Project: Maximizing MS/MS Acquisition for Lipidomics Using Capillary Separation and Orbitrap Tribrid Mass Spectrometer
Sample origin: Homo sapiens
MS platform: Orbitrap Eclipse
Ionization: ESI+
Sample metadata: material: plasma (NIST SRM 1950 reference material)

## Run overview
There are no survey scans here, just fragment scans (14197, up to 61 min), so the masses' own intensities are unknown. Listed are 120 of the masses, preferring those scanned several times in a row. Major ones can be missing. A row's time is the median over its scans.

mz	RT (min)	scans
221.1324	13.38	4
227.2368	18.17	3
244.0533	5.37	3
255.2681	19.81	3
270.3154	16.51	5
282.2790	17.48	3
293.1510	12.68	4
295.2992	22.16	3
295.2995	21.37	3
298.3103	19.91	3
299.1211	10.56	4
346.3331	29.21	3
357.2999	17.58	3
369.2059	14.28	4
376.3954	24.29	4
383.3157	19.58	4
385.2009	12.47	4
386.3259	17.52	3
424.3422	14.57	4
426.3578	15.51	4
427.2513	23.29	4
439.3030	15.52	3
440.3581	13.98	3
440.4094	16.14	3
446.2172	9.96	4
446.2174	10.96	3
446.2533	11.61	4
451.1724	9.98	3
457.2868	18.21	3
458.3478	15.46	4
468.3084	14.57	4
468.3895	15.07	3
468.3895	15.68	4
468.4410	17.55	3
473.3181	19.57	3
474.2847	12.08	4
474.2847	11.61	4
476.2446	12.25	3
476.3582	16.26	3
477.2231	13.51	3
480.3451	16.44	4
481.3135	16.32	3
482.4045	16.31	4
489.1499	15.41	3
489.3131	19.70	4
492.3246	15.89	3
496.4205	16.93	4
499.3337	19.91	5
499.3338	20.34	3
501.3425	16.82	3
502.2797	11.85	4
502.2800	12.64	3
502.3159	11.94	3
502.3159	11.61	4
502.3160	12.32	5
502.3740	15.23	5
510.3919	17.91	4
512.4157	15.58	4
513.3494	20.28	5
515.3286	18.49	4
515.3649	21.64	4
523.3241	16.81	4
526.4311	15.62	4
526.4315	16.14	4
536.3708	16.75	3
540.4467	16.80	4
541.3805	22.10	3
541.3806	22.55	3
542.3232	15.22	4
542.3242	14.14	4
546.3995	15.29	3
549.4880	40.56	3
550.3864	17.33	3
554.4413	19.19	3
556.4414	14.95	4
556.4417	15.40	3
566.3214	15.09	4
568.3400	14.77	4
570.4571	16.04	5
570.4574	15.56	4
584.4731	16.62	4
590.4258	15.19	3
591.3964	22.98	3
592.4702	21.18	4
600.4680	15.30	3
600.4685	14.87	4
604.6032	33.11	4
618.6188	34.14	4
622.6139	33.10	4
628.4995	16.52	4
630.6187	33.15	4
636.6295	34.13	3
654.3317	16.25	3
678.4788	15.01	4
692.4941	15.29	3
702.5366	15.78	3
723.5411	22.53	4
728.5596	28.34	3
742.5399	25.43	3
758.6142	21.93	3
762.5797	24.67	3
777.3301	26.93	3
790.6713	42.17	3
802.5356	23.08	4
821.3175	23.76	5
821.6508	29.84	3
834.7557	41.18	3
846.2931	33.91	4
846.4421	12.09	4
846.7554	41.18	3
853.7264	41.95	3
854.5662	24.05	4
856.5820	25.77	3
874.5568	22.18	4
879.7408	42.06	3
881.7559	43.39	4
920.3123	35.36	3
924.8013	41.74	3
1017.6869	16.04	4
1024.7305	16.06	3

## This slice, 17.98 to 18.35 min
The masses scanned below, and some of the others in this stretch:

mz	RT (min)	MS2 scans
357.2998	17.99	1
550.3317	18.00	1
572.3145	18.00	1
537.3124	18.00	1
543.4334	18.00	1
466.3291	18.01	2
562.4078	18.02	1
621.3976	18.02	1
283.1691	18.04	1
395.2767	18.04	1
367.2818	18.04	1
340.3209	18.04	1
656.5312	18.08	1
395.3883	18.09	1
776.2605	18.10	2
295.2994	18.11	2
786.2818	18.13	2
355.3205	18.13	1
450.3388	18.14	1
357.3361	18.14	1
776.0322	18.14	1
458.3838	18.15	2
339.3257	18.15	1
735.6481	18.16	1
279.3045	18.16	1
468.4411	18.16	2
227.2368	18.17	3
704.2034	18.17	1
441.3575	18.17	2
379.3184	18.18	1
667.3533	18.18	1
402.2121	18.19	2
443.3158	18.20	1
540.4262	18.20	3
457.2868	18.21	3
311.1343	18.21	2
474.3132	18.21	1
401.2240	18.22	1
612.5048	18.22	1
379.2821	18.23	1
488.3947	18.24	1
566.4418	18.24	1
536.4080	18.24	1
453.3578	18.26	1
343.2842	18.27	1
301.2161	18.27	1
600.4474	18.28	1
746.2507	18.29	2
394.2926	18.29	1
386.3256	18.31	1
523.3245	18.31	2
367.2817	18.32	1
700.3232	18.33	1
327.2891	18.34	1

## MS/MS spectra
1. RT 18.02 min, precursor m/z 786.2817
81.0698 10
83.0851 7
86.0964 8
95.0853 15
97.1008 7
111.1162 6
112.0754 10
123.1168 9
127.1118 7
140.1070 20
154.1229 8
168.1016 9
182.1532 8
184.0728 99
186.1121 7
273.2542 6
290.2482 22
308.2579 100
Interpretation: Low-mass fragments fit 168.1016 C9H14NO2+, 140.1070 C8H14NO+, 127.1118 C8H15O+, 123.1168 C9H15+, 112.0754 C6H10NO+, 111.1162 C8H15+, 97.1008 C7H13+, 95.0853 C7H11+, 86.0964 C5H12N+, 83.0851 C6H11+, 81.0698 C6H9+.

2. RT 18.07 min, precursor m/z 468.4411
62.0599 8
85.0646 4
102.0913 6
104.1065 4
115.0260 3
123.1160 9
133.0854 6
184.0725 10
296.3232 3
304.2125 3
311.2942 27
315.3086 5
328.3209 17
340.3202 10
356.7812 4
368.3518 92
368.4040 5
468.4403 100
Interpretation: [M+H]+ of C29H57NO3; probably CCCCCCCCCCCCCCCCCC(=O)OCCN1C(C)(C)CC(O)CC1(C)C or a near isomer. (p = 0.71).
Peak formulas, by exact mass: 62.0599 = C2H8NO+; 85.0646 = C5H9O+; 102.0913 = C5H12NO+; 104.1065 = C5H14NO+; 123.1160 = C9H15+; 311.2942 = C20H39O2+ loss of C9H19NO; 328.3209 = C20H42NO2+ loss of C9H16O; 340.3202 = C21H42NO2+ loss of C8H16O; 368.3518 = C23H46NO2+ loss of C6H12O; 468.4403 = C29H58NO3+ precursor

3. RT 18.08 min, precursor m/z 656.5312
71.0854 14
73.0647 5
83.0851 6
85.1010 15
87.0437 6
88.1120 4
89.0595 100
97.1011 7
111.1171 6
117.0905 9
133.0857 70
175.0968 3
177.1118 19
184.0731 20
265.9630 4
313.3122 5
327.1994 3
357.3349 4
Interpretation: Tentatively CCCCCCCCCCCCCCCCOCCOCCOCCOCCOCCOCCOCCOCCOCCO or a related isomer (C34H70O10, [M+NH4]+). (p = 0.68). Class: Organooxygen compounds.
Peak formulas, by exact mass: 71.0854 = C5H11+; 73.0647 = C4H9O+; 83.0851 = C6H11+; 85.1010 = C6H13+; 87.0437 = C4H7O2+; 97.1011 = C7H13+; 111.1171 = C8H15+; 117.0905 = C6H13O2+

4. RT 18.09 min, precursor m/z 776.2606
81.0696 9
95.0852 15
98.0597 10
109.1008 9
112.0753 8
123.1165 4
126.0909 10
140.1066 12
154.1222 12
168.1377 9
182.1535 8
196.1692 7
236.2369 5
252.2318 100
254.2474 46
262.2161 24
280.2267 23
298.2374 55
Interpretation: Low-mass fragments fit 168.1377 C10H18NO+, 154.1222 C9H16NO+, 140.1066 C8H14NO+, 126.0909 C7H12NO+, 112.0753 C6H10NO+, 109.1008 C8H13+, 98.0597 C5H8NO+, 95.0852 C7H11+, 81.0696 C6H9+.

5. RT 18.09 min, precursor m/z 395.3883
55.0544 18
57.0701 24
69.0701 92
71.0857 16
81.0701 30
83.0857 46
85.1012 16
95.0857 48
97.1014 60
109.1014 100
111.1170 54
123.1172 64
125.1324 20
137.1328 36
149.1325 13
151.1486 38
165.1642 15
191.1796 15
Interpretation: Likely formula C26H50O2 ([M+H]+, ion C26H51O2+). (p = 0.80).
Peak formulas, by exact mass: 55.0544 = C4H7+; 57.0701 = C4H9+; 69.0701 = C5H9+; 71.0857 = C5H11+; 81.0701 = C6H9+; 83.0857 = C6H11+; 85.1012 = C6H13+; 95.0857 = C7H11+; 97.1014 = C7H13+; 109.1014 = C8H13+; 111.1170 = C8H15+; 123.1172 = C9H15+; 125.1324 = C9H17+; 137.1328 = C10H17+; 149.1325 = C11H17+; 151.1486 = C11H19+; 165.1642 = C12H21+; 191.1796 = C14H23+

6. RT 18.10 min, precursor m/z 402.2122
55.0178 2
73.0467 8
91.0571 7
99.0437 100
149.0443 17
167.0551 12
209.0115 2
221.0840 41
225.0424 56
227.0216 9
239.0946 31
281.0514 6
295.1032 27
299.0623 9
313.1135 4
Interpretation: Likely siloxane background ion. (p = 0.95)

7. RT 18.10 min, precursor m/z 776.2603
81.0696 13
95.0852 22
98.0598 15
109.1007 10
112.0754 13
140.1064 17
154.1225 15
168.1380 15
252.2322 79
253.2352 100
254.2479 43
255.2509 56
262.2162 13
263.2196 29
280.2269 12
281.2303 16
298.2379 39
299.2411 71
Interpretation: Low-mass fragments fit 168.1380 C10H18NO+, 154.1225 C9H16NO+, 140.1064 C8H14NO+, 112.0754 C6H10NO+, 109.1007 C8H13+, 98.0598 C5H8NO+, 95.0852 C7H11+, 81.0696 C6H9+.

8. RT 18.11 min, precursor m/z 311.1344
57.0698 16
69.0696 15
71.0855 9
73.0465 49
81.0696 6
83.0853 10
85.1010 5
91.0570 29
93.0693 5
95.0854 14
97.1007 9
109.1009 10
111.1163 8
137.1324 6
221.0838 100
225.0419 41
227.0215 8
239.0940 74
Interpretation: Likely siloxane background ion. (p = 0.95)

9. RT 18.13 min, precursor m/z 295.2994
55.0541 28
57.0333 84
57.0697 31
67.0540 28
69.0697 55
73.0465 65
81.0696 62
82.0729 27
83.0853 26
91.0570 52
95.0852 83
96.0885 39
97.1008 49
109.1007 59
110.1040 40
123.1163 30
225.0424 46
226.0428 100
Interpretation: Likely formula C20H38O ([M+H]+, ion C20H39O+). (p = 0.73).
Peak formulas, by exact mass: 55.0541 = C4H7+; 57.0333 = C3H5O+; 57.0697 = C4H9+; 67.0540 = C5H7+; 69.0697 = C5H9+; 81.0696 = C6H9+; 83.0853 = C6H11+; 95.0852 = C7H11+; 97.1008 = C7H13+ loss of C13H26O; 109.1007 = C8H13+ loss of C12H26O; 123.1163 = C9H15+ loss of C11H24O
Structure candidates for C20H38O [M+H]+, most likely first: icos-11-en-3-one, CCCCCCCCC=CCCCCCCCC(=O)CC, p=0.29; not listed, p=0.71

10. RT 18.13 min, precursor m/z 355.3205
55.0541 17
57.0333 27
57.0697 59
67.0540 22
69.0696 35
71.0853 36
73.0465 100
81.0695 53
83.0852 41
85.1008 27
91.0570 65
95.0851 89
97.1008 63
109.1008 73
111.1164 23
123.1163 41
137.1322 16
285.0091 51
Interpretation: Low-mass fragments fit 137.1322 C10H17+, 123.1163 C9H15+, 111.1164 C8H15+, 109.1008 C8H13+, 97.1008 C7H13+, 95.0851 C7H11+, 85.1008 C6H13+, 83.0852 C6H11+, 81.0695 C6H9+, 71.0853 C5H11+, 69.0696 C5H9+, 67.0540 C5H7+, 57.0697 C4H9+, 57.0333 C3H5O+, 55.0541 C4H7+.

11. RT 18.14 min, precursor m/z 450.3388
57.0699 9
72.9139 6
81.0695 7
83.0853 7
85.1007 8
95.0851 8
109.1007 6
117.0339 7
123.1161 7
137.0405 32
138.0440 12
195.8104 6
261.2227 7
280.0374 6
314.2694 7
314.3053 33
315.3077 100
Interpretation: Low-mass fragments fit 123.1161 C9H15+, 109.1007 C8H13+, 95.0851 C7H11+, 85.1007 C6H13+, 83.0853 C6H11+, 81.0695 C6H9+, 57.0699 C4H9+.

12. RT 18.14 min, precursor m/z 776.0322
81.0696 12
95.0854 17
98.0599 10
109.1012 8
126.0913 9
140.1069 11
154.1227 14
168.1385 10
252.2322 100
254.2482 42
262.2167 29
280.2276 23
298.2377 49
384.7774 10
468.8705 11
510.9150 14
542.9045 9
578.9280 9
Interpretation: Low-mass fragments fit 154.1227 C9H16NO+, 140.1069 C8H14NO+, 126.0913 C7H12NO+, 109.1012 C8H13+, 98.0599 C5H8NO+, 95.0854 C7H11+, 81.0696 C6H9+.

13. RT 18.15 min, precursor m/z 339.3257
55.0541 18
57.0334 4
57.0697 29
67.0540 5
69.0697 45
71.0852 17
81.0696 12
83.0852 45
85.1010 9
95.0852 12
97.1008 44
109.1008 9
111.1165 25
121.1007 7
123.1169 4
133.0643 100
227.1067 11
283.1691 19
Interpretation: Ion formula C22H43O2+; adduct and structure open. (p = 1.00).
Peak formulas, by exact mass: 55.0541 = C4H7+; 57.0697 = C4H9+; 67.0540 = C5H7+; 69.0697 = C5H9+; 71.0852 = C5H11+; 81.0696 = C6H9+; 83.0852 = C6H11+; 85.1010 = C6H13+; 95.0852 = C7H11+; 97.1008 = C7H13+; 109.1008 = C8H13+; 111.1165 = C8H15+; 121.1007 = C9H13+
Structure candidates for C22H42O2 [M+H]+, most likely first: 11Z-Eicosenyl acetate, CCCCCCCCC=CCCCCCCCCCCOC(C)=O, p=0.19; not listed, p=0.81

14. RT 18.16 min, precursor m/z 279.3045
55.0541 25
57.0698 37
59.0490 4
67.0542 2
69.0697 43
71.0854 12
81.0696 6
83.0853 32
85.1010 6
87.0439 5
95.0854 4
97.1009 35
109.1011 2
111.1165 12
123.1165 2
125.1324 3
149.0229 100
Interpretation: Ion formula C20H39+; adduct and structure open. (p = 1.00).
Peak formulas, by exact mass: 55.0541 = C4H7+; 57.0698 = C4H9+; 69.0697 = C5H9+; 71.0854 = C5H11+; 81.0696 = C6H9+ loss of C14H30; 83.0853 = C6H11+ loss of C14H28; 85.1010 = C6H13+ loss of C14H26; 97.1009 = C7H13+ loss of C13H26; 111.1165 = C8H15+ loss of C12H24
Structure candidates for C20H40O [M+H-H2O]+, most likely first: phytol, CC(=CCO)CCCC(C)CCCC(C)CCCC(C)C, p=0.38; Isophytol, C=CC(C)(O)CCCC(C)CCCC(C)CCCC(C)C, p=0.06; 1-methylcyclononadecan-1-ol, CC1(O)CCCCCCCCCCCCCCCCCC1, p=0.04; 2-methylnonadec-10-en-2-ol, CCCCCCCCC=CCCCCCCCC(C)(C)O, p=0.04; not listed, p=0.48

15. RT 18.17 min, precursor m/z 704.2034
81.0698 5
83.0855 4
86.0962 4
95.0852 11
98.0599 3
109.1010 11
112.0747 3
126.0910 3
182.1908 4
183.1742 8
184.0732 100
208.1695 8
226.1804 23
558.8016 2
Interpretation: Ranked ion formulas (unconfirmed): C29H38NO19+, score 0.77. The first would be C29H34O19 as [M+NH4]+. If C29H38NO19+: fragment formulas: 226.1804 C13H24NO2+, 208.1695 C13H22NO+, 183.1742 C12H23O+, 182.1908 C12H24N+, 109.1010 C8H13+, 95.0852 C7H11+, 81.0698 C6H9+.

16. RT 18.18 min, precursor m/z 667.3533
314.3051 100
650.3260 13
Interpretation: Neutral losses: NH3 to 650.3260. Ranked ion formulas (unconfirmed): C44H47N2O4+, score 0.27; C32H51N4O11+, score 0.13.

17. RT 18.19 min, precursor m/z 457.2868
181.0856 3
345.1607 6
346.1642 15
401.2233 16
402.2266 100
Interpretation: Best ion formula, uncertain: C28H42O3P+. This scan alone may not settle the call. Much of the strong signal is not assigned to this ion.

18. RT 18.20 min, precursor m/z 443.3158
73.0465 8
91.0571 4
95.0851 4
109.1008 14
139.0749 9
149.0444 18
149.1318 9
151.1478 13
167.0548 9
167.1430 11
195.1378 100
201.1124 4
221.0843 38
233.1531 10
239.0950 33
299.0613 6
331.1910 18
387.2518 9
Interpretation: Best ion formula, uncertain: C28H43O4+. This scan alone may not settle the call. (p = 0.72).
Peak formulas, by exact mass: 95.0851 = C7H11+; 109.1008 = C8H13+; 139.0749 = C8H11O2+; 149.1318 = C11H17+; 151.1478 = C11H19+; 167.1430 = C11H19O+; 195.1378 = C12H19O2+; 201.1124 = C10H17O4+; 233.1531 = C15H21O2+; 387.2518 = C24H35O4+ loss of C4H8

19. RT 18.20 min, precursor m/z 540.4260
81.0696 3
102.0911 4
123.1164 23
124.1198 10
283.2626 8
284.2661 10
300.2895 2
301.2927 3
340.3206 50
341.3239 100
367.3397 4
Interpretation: Likely formula C31H57NO6 ([M+H]+, ion C31H58NO6+).

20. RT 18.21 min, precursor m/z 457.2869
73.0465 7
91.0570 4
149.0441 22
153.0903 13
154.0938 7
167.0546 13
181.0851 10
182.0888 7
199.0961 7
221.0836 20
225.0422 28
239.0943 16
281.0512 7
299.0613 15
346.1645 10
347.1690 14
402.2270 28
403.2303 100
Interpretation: Best ion formula, uncertain: C28H42O3P+. This scan alone may not settle the call. Much of the strong signal is not assigned to this ion.

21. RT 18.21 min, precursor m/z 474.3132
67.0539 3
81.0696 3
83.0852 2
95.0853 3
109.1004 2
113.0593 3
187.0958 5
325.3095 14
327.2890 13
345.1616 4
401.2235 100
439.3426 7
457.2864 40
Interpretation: Neutral losses: NH3 to 457.2864. Ranked ion formulas (unconfirmed): C28H45NO3P+, score 0.10.

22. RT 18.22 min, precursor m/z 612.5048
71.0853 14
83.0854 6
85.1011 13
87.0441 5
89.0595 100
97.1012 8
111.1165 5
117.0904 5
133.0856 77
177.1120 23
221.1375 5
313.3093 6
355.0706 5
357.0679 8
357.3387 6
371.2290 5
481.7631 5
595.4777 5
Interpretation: Tentatively CCCCCCCCCCCCCCCCOCCOCCOCCOCCOCCOCCOCCOCCO or a related isomer (C32H66O9, [M+NH4]+). (p = 0.53). Class: Organooxygen compounds.
Peak formulas, by exact mass: 71.0853 = C5H11+; 83.0854 = C6H11+; 85.1011 = C6H13+; 87.0441 = C4H7O2+; 97.1012 = C7H13+; 111.1165 = C8H15+; 117.0904 = C6H13O2+; 313.3093 = C20H41O2+; 595.4777 = C32H67O9+ loss of NH3

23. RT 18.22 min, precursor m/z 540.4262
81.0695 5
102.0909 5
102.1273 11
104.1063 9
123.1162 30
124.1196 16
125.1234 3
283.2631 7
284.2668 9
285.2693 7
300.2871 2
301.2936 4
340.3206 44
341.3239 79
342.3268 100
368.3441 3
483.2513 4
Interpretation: Likely formula C31H57NO6 ([M+H]+, ion C31H58NO6+). (p = 0.76). Class: Fatty Acyls. This scan alone may not settle the call.
Peak formulas, by exact mass: 81.0695 = C6H9+; 102.0909 = C5H12NO+; 102.1273 = C6H16N+; 104.1063 = C5H14NO+; 123.1162 = C9H15+; 283.2631 = C18H35O2+; 340.3206 = C21H42NO2+; 342.3268 = C25H42+•
Structure candidates for C31H57NO6 [M+H]+, most likely first: CCCCCCCCCCCCCCCC(=O)OCCN1C(C)(C)CC(OC(=O)CCC(=O)O)CC1(C)C (in silico), p=0.18; not listed, p=0.82

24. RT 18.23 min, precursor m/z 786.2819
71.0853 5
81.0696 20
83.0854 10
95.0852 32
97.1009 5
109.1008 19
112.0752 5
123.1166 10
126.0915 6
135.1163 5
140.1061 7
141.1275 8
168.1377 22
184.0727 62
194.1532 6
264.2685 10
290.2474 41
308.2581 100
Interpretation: Low-mass fragments fit 168.1377 C10H18NO+, 141.1275 C9H17O+, 126.0915 C7H12NO+, 123.1166 C9H15+, 112.0752 C6H10NO+, 109.1008 C8H13+, 95.0852 C7H11+, 83.0854 C6H11+, 81.0696 C6H9+.

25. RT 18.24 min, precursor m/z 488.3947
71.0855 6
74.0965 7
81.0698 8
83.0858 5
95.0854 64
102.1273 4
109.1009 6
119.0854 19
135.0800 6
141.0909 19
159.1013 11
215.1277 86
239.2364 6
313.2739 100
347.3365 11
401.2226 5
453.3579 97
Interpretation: Best ion formula, uncertain: C27H54NO6+.
Peak formulas, by exact mass: 71.0855 = C5H11+; 81.0698 = C6H9+; 83.0858 = C6H11+; 95.0854 = C7H11+; 109.1009 = C8H13+; 119.0854 = C9H11+; 135.0800 = C9H11O+; 141.0909 = C8H13O2+; 159.1013 = C8H15O3+; 215.1277 = C11H19O4+; 239.2364 = C16H31O+; 313.2739 = C19H37O3+ loss of C8H17NO3

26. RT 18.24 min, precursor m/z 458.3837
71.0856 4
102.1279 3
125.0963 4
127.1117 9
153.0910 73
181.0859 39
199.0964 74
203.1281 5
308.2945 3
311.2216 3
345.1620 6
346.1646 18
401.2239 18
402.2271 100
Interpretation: Low-mass fragments fit 153.0910 C9H13O2+, 127.1117 C8H15O+.

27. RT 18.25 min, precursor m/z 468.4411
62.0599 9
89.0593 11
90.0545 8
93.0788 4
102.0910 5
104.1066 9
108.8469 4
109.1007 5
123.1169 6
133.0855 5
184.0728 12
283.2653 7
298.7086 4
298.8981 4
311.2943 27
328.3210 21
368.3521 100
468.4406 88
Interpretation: [M+H]+ of C29H57NO3; probably CCCCCCCCCCCCCCCCCC(=O)OCCN1C(C)(C)CC(O)CC1(C)C or a near isomer. (p = 0.71).
Peak formulas, by exact mass: 62.0599 = C2H8NO+; 90.0545 = C3H8NO2+; 102.0910 = C5H12NO+; 104.1066 = C5H14NO+; 109.1007 = C8H13+; 123.1169 = C9H15+; 311.2943 = C20H39O2+ loss of C9H19NO; 328.3210 = C20H42NO2+ loss of C9H16O; 368.3521 = C23H46NO2+ loss of C6H12O; 468.4406 = C29H58NO3+ precursor

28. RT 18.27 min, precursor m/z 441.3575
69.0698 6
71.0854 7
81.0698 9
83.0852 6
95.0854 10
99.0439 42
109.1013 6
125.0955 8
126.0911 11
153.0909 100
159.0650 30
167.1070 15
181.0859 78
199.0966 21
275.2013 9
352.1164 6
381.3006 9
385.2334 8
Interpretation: Best ion formula, uncertain: C26H49O5+. (p = 0.70).
Peak formulas, by exact mass: 69.0698 = C5H9+; 71.0854 = C5H11+; 81.0698 = C6H9+; 83.0852 = C6H11+; 95.0854 = C7H11+; 99.0439 = C5H7O2+; 109.1013 = C8H13+; 125.0955 = C8H13O+; 153.0909 = C9H13O2+; 159.0650 = C7H11O4+; 167.1070 = C10H15O2+; 181.0859 = C10H13O3+; 199.0966 = C10H15O4+

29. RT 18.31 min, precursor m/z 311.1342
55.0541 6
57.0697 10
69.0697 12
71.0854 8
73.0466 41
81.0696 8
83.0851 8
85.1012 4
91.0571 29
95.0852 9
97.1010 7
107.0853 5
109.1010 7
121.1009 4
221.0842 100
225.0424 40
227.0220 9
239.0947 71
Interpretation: Likely siloxane background ion. (p = 0.95)

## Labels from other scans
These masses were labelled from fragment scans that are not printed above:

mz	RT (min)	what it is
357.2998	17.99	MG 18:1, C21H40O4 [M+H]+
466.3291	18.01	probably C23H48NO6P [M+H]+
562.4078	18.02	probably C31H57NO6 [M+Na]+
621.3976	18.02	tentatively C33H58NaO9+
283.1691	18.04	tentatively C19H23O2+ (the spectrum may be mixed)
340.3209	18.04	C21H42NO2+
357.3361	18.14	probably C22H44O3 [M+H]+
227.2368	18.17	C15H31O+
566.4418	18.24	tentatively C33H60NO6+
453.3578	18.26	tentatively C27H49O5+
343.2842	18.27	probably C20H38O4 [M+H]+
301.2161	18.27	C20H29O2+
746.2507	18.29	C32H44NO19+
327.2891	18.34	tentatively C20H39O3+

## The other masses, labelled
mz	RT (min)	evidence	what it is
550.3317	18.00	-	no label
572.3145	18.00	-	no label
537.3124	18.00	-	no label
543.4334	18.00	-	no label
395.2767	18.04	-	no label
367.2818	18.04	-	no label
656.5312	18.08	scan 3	tentatively CCCCCCCCCCCCCCCCOCCOCCOCCOCCOCCOCCOCCOCCOCCO or an isomer, C34H70O10 [M+NH4]+, usually a lab contaminant
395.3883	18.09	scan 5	probably C26H50O2 [M+H]+
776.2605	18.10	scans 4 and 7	no label
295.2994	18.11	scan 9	probably C20H38O [M+H]+
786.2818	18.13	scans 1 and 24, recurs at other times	no label (perhaps background, or a peak's tail)
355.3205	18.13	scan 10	no label
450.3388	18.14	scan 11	no label
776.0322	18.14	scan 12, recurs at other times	no label (perhaps background, or a peak's tail)
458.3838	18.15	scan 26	no label
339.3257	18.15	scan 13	C22H43O2+
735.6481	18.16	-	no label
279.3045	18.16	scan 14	C20H39+
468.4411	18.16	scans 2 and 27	likely CCCCCCCCCCCCCCCCCC(=O)OCCN1C(C)(C)CC(O)CC1(C)C or an isomer, C29H57NO3 [M+H]+, usually a lab contaminant
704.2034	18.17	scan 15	no label
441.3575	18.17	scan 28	tentatively C26H49O5+
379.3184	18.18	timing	probably [M+Na]+ of the molecule that gives 357.3361 (C22H44O3)
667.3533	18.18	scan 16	no label
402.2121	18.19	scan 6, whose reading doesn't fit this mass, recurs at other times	no label (perhaps background, or a peak's tail)
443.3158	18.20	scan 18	tentatively C28H43O4+
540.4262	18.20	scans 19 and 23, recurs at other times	probably C31H57NO6 [M+H]+ (perhaps background, or a peak's tail)
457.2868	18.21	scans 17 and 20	tentatively C28H42O3P+ (the spectrum may be mixed)
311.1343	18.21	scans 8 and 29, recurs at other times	probably a siloxane background ion (perhaps background, or a peak's tail)
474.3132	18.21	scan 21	no label
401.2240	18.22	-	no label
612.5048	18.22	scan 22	tentatively CCCCCCCCCCCCCCCCOCCOCCOCCOCCOCCOCCOCCOCCO or an isomer, C32H66O9 [M+NH4]+, usually a lab contaminant
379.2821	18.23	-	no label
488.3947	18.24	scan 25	tentatively C27H54NO6+
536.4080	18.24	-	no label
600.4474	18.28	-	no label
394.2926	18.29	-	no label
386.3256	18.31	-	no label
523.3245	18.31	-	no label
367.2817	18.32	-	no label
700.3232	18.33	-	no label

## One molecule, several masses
- At 18.14 min, 2 masses probably come from one molecule, C22H44O3: 357.3361 [M+H]+ and 379.3184 [M+Na]+.